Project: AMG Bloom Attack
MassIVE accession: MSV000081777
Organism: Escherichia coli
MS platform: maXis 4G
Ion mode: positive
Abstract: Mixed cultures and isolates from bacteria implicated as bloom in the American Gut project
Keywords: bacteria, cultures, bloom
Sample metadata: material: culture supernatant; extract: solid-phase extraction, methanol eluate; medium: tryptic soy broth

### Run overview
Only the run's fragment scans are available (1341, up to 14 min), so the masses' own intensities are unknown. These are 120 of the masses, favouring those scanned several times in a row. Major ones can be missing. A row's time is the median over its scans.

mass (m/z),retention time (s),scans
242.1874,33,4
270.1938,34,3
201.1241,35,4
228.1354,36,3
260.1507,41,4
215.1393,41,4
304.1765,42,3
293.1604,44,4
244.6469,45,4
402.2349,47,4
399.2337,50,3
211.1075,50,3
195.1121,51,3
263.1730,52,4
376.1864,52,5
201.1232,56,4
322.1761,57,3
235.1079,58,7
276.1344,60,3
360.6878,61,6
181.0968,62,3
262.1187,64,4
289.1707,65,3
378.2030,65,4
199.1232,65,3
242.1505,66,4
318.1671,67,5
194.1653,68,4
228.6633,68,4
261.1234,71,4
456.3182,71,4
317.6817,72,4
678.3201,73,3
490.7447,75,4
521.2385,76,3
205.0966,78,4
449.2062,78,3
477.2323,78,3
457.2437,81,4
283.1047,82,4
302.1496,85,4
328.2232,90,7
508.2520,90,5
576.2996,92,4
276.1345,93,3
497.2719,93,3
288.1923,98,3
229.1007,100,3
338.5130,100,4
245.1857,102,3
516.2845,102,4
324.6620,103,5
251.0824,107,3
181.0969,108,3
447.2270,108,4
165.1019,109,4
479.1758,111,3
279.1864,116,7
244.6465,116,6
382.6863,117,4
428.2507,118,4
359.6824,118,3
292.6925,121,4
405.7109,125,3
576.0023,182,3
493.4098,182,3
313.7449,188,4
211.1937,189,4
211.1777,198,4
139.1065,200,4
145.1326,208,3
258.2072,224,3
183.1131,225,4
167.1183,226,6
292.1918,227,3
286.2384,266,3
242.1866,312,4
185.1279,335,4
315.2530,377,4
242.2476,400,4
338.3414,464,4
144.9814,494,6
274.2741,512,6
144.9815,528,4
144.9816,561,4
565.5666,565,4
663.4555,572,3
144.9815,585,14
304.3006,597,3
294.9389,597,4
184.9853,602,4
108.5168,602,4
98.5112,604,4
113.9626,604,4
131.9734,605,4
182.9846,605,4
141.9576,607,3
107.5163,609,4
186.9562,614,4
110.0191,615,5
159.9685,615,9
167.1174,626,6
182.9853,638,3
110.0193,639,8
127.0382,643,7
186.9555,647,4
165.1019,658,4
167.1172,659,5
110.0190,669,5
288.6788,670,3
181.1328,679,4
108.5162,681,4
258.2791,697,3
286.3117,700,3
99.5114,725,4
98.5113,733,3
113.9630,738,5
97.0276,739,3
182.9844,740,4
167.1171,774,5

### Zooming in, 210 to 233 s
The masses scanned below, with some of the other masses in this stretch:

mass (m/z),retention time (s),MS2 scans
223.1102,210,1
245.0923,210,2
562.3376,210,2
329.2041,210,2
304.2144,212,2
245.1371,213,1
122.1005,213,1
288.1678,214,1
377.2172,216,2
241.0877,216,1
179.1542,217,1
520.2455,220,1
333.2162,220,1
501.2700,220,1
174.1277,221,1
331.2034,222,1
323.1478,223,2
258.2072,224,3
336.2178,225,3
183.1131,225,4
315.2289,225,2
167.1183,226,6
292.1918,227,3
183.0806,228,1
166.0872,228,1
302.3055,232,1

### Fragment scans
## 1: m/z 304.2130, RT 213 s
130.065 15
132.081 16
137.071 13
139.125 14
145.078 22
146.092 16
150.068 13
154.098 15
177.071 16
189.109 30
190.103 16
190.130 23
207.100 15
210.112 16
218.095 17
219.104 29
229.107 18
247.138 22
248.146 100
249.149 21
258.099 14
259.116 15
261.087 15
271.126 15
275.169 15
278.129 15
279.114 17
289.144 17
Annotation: Low-mass fragments fit 132.081 C9H10N+.

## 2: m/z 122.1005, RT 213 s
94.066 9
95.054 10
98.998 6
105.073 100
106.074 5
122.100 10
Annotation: Losses from the precursor: NH3 to 105.073.

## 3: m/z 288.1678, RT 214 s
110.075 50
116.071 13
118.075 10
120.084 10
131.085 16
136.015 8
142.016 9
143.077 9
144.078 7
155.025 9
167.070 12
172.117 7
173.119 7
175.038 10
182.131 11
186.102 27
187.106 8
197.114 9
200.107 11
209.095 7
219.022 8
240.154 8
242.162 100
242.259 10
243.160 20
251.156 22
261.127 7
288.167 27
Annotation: Losses from the precursor: CH2O2 to 242.162. Low-mass fragments fit 116.071 C5H10NO2+.

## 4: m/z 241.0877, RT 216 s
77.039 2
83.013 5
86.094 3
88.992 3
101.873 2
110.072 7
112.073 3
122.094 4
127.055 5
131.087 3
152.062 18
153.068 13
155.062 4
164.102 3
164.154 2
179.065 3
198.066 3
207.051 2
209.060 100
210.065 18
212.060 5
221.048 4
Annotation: [M+H]+ of C15H12O3, probably Methyl 2-benzoylbenzoate, COC(=O)c1ccccc1C(=O)c1ccccc1. (p = 0.75).
Ranked candidates for C15H12O3 [M+H]+: 0.75 Methyl 2-benzoylbenzoate, COC(=O)c1ccccc1C(=O)c1ccccc1 | 0.25 other
Peak formulas, by exact mass: 83.013 C4H3O2+ | 127.055 C10H7+ | 153.068 C12H9+ (C3H4O3 lost) | 209.060 C14H9O2+ (CH4O lost)

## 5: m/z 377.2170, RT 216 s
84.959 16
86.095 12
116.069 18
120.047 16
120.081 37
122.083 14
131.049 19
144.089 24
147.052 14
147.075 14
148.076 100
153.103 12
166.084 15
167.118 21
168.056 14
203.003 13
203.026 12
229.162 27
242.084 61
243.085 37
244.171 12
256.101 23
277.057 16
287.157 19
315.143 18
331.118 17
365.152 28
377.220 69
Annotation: Low-mass fragments fit 153.103 C8H13N2O+, 147.075 C5H11N2O3+, 120.081 C8H10N+, 116.069 C5H10NO2+, 86.095 C5H12N+. Possible markers: 120.081 (phenylalanine immonium).

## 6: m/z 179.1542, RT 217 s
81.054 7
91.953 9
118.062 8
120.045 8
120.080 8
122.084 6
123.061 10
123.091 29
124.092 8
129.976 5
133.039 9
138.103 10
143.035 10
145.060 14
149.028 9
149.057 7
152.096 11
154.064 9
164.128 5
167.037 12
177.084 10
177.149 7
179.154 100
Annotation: The ion is C11H19N2+. A better scan would help confirm this.

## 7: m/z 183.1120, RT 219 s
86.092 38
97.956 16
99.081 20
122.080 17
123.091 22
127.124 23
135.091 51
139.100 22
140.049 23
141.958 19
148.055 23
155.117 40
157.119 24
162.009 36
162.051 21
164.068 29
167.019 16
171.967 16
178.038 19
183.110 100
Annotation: Best ion formula, uncertain: C9H15N2O2+. A better scan would help confirm this.

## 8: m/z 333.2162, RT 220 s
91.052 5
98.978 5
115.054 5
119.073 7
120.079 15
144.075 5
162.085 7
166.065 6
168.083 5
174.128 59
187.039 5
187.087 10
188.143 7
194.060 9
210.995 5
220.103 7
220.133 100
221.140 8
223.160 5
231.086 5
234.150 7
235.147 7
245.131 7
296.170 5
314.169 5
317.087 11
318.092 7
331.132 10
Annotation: Likely formula C19H28N2O3 ([M+H]+, ion C19H29N2O3+). A better scan would help confirm this. (p = 0.75).
Peak formulas, by exact mass: 91.052 C2H7N2O2+ | 115.054 C9H7+ | 166.065 C12H8N+ | 174.128 C12H16N+ | 187.087 C11H11N2O+ | 188.143 C13H18N+ | 220.133 C13H18NO2+ | 234.150 C14H20NO2+ (C5H9NO lost) | 235.147 C18H19+

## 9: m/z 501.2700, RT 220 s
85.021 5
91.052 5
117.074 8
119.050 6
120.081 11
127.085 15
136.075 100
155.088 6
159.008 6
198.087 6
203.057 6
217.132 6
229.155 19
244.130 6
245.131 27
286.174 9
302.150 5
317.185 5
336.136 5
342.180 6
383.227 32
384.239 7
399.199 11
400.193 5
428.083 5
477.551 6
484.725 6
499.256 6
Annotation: Best ion formula, uncertain: C21H37N6O8+. This spectrum alone may not be enough to confirm it. (p = 0.56).
Peak formulas, by exact mass: 91.052 C2H7N2O2+ | 119.050 C8H7O+ | 120.081 C8H10N+ | 136.075 C8H10NO+ | 198.087 C8H12N3O3+ | 217.132 C13H17N2O+ | 229.155 C11H21N2O3+ | 244.130 C10H18N3O4+

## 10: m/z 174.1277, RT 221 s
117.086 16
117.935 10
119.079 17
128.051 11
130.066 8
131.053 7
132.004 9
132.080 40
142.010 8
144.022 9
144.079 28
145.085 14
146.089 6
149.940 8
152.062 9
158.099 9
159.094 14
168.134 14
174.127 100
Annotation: Likely formula C12H15N ([M+H]+, ion C12H16N+).

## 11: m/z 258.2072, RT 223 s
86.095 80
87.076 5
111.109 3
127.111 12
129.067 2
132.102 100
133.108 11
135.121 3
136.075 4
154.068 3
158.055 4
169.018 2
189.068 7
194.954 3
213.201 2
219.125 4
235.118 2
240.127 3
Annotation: Likely formula C14H27NO3 ([M+H]+, ion C14H28NO3+). A better scan would help confirm this. (p = 0.79).
Peak formulas, by exact mass: 86.095 C5H12N+ | 127.111 C8H15O+ | 132.102 C6H14NO2+ | 136.075 C8H10NO+

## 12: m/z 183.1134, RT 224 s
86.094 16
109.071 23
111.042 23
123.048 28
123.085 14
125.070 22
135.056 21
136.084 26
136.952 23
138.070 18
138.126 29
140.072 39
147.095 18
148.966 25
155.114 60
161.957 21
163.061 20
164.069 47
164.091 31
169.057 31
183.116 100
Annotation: Best ion formula, uncertain: C9H15N2O2+. A better scan would help confirm this.

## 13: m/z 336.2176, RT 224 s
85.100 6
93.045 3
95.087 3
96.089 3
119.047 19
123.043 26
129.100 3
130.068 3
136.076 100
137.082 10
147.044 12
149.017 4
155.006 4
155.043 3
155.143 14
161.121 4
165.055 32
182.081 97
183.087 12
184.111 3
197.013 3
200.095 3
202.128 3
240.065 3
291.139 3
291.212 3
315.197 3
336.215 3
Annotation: Tentative: C10:0 N-Acyl Tyrosine (C19H29NO4, [M+H]+), CCCCCCCCCC(=O)NC(Cc1ccc(O)cc1)C(=O)O, or a close isomer.
Peak formulas, by exact mass: 85.100 C6H13+ | 95.087 C7H11+ | 123.043 C7H7O2+ | 136.076 C8H10NO+ | 147.044 C9H7O2+ | 155.143 C10H19O+ | 165.055 C9H9O3+ | 182.081 C9H12NO3+ | 336.215 C19H30NO4+ precursor

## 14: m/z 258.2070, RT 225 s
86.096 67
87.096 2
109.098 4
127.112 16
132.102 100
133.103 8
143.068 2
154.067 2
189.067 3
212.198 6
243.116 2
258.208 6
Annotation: Likely formula C14H27NO3 ([M+H]+, ion C14H28NO3+). A better scan would help confirm this. (p = 0.80).
Peak formulas, by exact mass: 86.096 C5H12N+ | 127.112 C8H15O+ | 132.102 C6H14NO2+ | 258.208 C14H28NO3+ precursor

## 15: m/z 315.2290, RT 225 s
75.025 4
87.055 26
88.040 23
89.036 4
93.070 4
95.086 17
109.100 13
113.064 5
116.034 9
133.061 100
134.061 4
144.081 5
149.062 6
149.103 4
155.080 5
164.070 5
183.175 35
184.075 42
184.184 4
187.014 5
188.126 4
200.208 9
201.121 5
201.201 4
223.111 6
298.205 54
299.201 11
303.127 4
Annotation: Low-mass fragments fit 116.034 C4H6NO3+, 95.086 C7H11+, 88.040 C3H6NO2+, 87.055 C3H7N2O+.

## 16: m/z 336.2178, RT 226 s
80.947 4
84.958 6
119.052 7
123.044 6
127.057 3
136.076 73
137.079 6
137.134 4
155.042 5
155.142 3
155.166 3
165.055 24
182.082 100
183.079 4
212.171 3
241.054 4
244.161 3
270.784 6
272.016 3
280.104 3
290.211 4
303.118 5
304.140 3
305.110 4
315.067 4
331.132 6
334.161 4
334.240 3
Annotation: [M+H]+ of C19H29NO4, probably C10:0 N-Acyl Tyrosine, CCCCCCCCCC(=O)NC(Cc1ccc(O)cc1)C(=O)O. (p = 0.73).
Ranked candidates for C19H29NO4 [M+H]+: 0.73 C10:0 N-Acyl Tyrosine, CCCCCCCCCC(=O)NC(Cc1ccc(O)cc1)C(=O)O | 0.27 other
Peak formulas, by exact mass: 123.044 C7H7O2+ | 136.076 C8H10NO+ tyrosine immonium | 137.134 C10H17+ | 165.055 C9H9O3+ (*C(Cc1ccc(O)cc1)C(=O)O) | 182.082 C9H12NO3+ (*NC(Cc1ccc(O)cc1)C(=O)O) | 183.079 C13H11O+

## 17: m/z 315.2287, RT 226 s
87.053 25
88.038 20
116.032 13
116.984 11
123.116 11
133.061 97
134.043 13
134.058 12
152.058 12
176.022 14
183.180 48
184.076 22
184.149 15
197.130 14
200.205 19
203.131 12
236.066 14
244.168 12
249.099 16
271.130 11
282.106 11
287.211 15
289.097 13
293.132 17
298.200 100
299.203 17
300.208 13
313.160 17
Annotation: [M+H]+ of C16H30N2O4; probably Asn-C12:0, CCCCCCCCCCCC(=O)NC(CC(N)=O)C(=O)O or a near isomer.

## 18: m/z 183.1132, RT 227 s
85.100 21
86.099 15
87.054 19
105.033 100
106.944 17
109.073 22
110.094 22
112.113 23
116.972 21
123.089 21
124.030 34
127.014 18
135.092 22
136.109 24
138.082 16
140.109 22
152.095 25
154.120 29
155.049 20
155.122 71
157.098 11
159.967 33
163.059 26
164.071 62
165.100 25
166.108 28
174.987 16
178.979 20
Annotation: Best ion formula, uncertain: C9H15N2O2+.

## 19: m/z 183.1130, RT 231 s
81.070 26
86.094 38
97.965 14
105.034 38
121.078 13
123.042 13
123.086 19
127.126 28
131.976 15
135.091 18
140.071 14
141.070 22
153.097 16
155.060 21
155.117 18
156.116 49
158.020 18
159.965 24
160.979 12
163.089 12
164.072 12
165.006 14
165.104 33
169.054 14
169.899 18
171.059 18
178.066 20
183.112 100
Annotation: Best ion formula, uncertain: C9H15N2O2+. A better scan would help confirm this.

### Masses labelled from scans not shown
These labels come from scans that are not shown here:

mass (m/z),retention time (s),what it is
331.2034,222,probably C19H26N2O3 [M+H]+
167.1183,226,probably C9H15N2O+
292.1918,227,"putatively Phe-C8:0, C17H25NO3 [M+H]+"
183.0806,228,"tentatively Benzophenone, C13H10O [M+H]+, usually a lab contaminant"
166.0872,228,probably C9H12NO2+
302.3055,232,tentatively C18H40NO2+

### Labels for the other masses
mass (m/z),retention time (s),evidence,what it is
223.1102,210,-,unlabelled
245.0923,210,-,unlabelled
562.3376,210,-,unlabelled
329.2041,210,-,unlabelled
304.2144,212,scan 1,unlabelled
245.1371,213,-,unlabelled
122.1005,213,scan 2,unlabelled
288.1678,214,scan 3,unlabelled
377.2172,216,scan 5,unlabelled
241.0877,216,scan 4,"likely Methyl 2-benzoylbenzoate, C15H12O3 [M+H]+, usually a lab contaminant"
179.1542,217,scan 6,probably C11H19N2+
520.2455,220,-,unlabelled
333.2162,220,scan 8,probably C19H28N2O3 [M+H]+
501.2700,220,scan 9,tentatively C21H37N6O8+
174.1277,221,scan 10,probably C12H15N [M+H]+
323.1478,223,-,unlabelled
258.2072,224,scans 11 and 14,probably C14H27NO3 [M+H]+
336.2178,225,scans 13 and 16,"likely C10:0 N-Acyl Tyrosine, C19H29NO4 [M+H]+"
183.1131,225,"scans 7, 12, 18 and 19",tentatively C9H15N2O2+
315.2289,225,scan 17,"likely Asn-C12:0 or an isomer, C16H30N2O4 [M+H]+"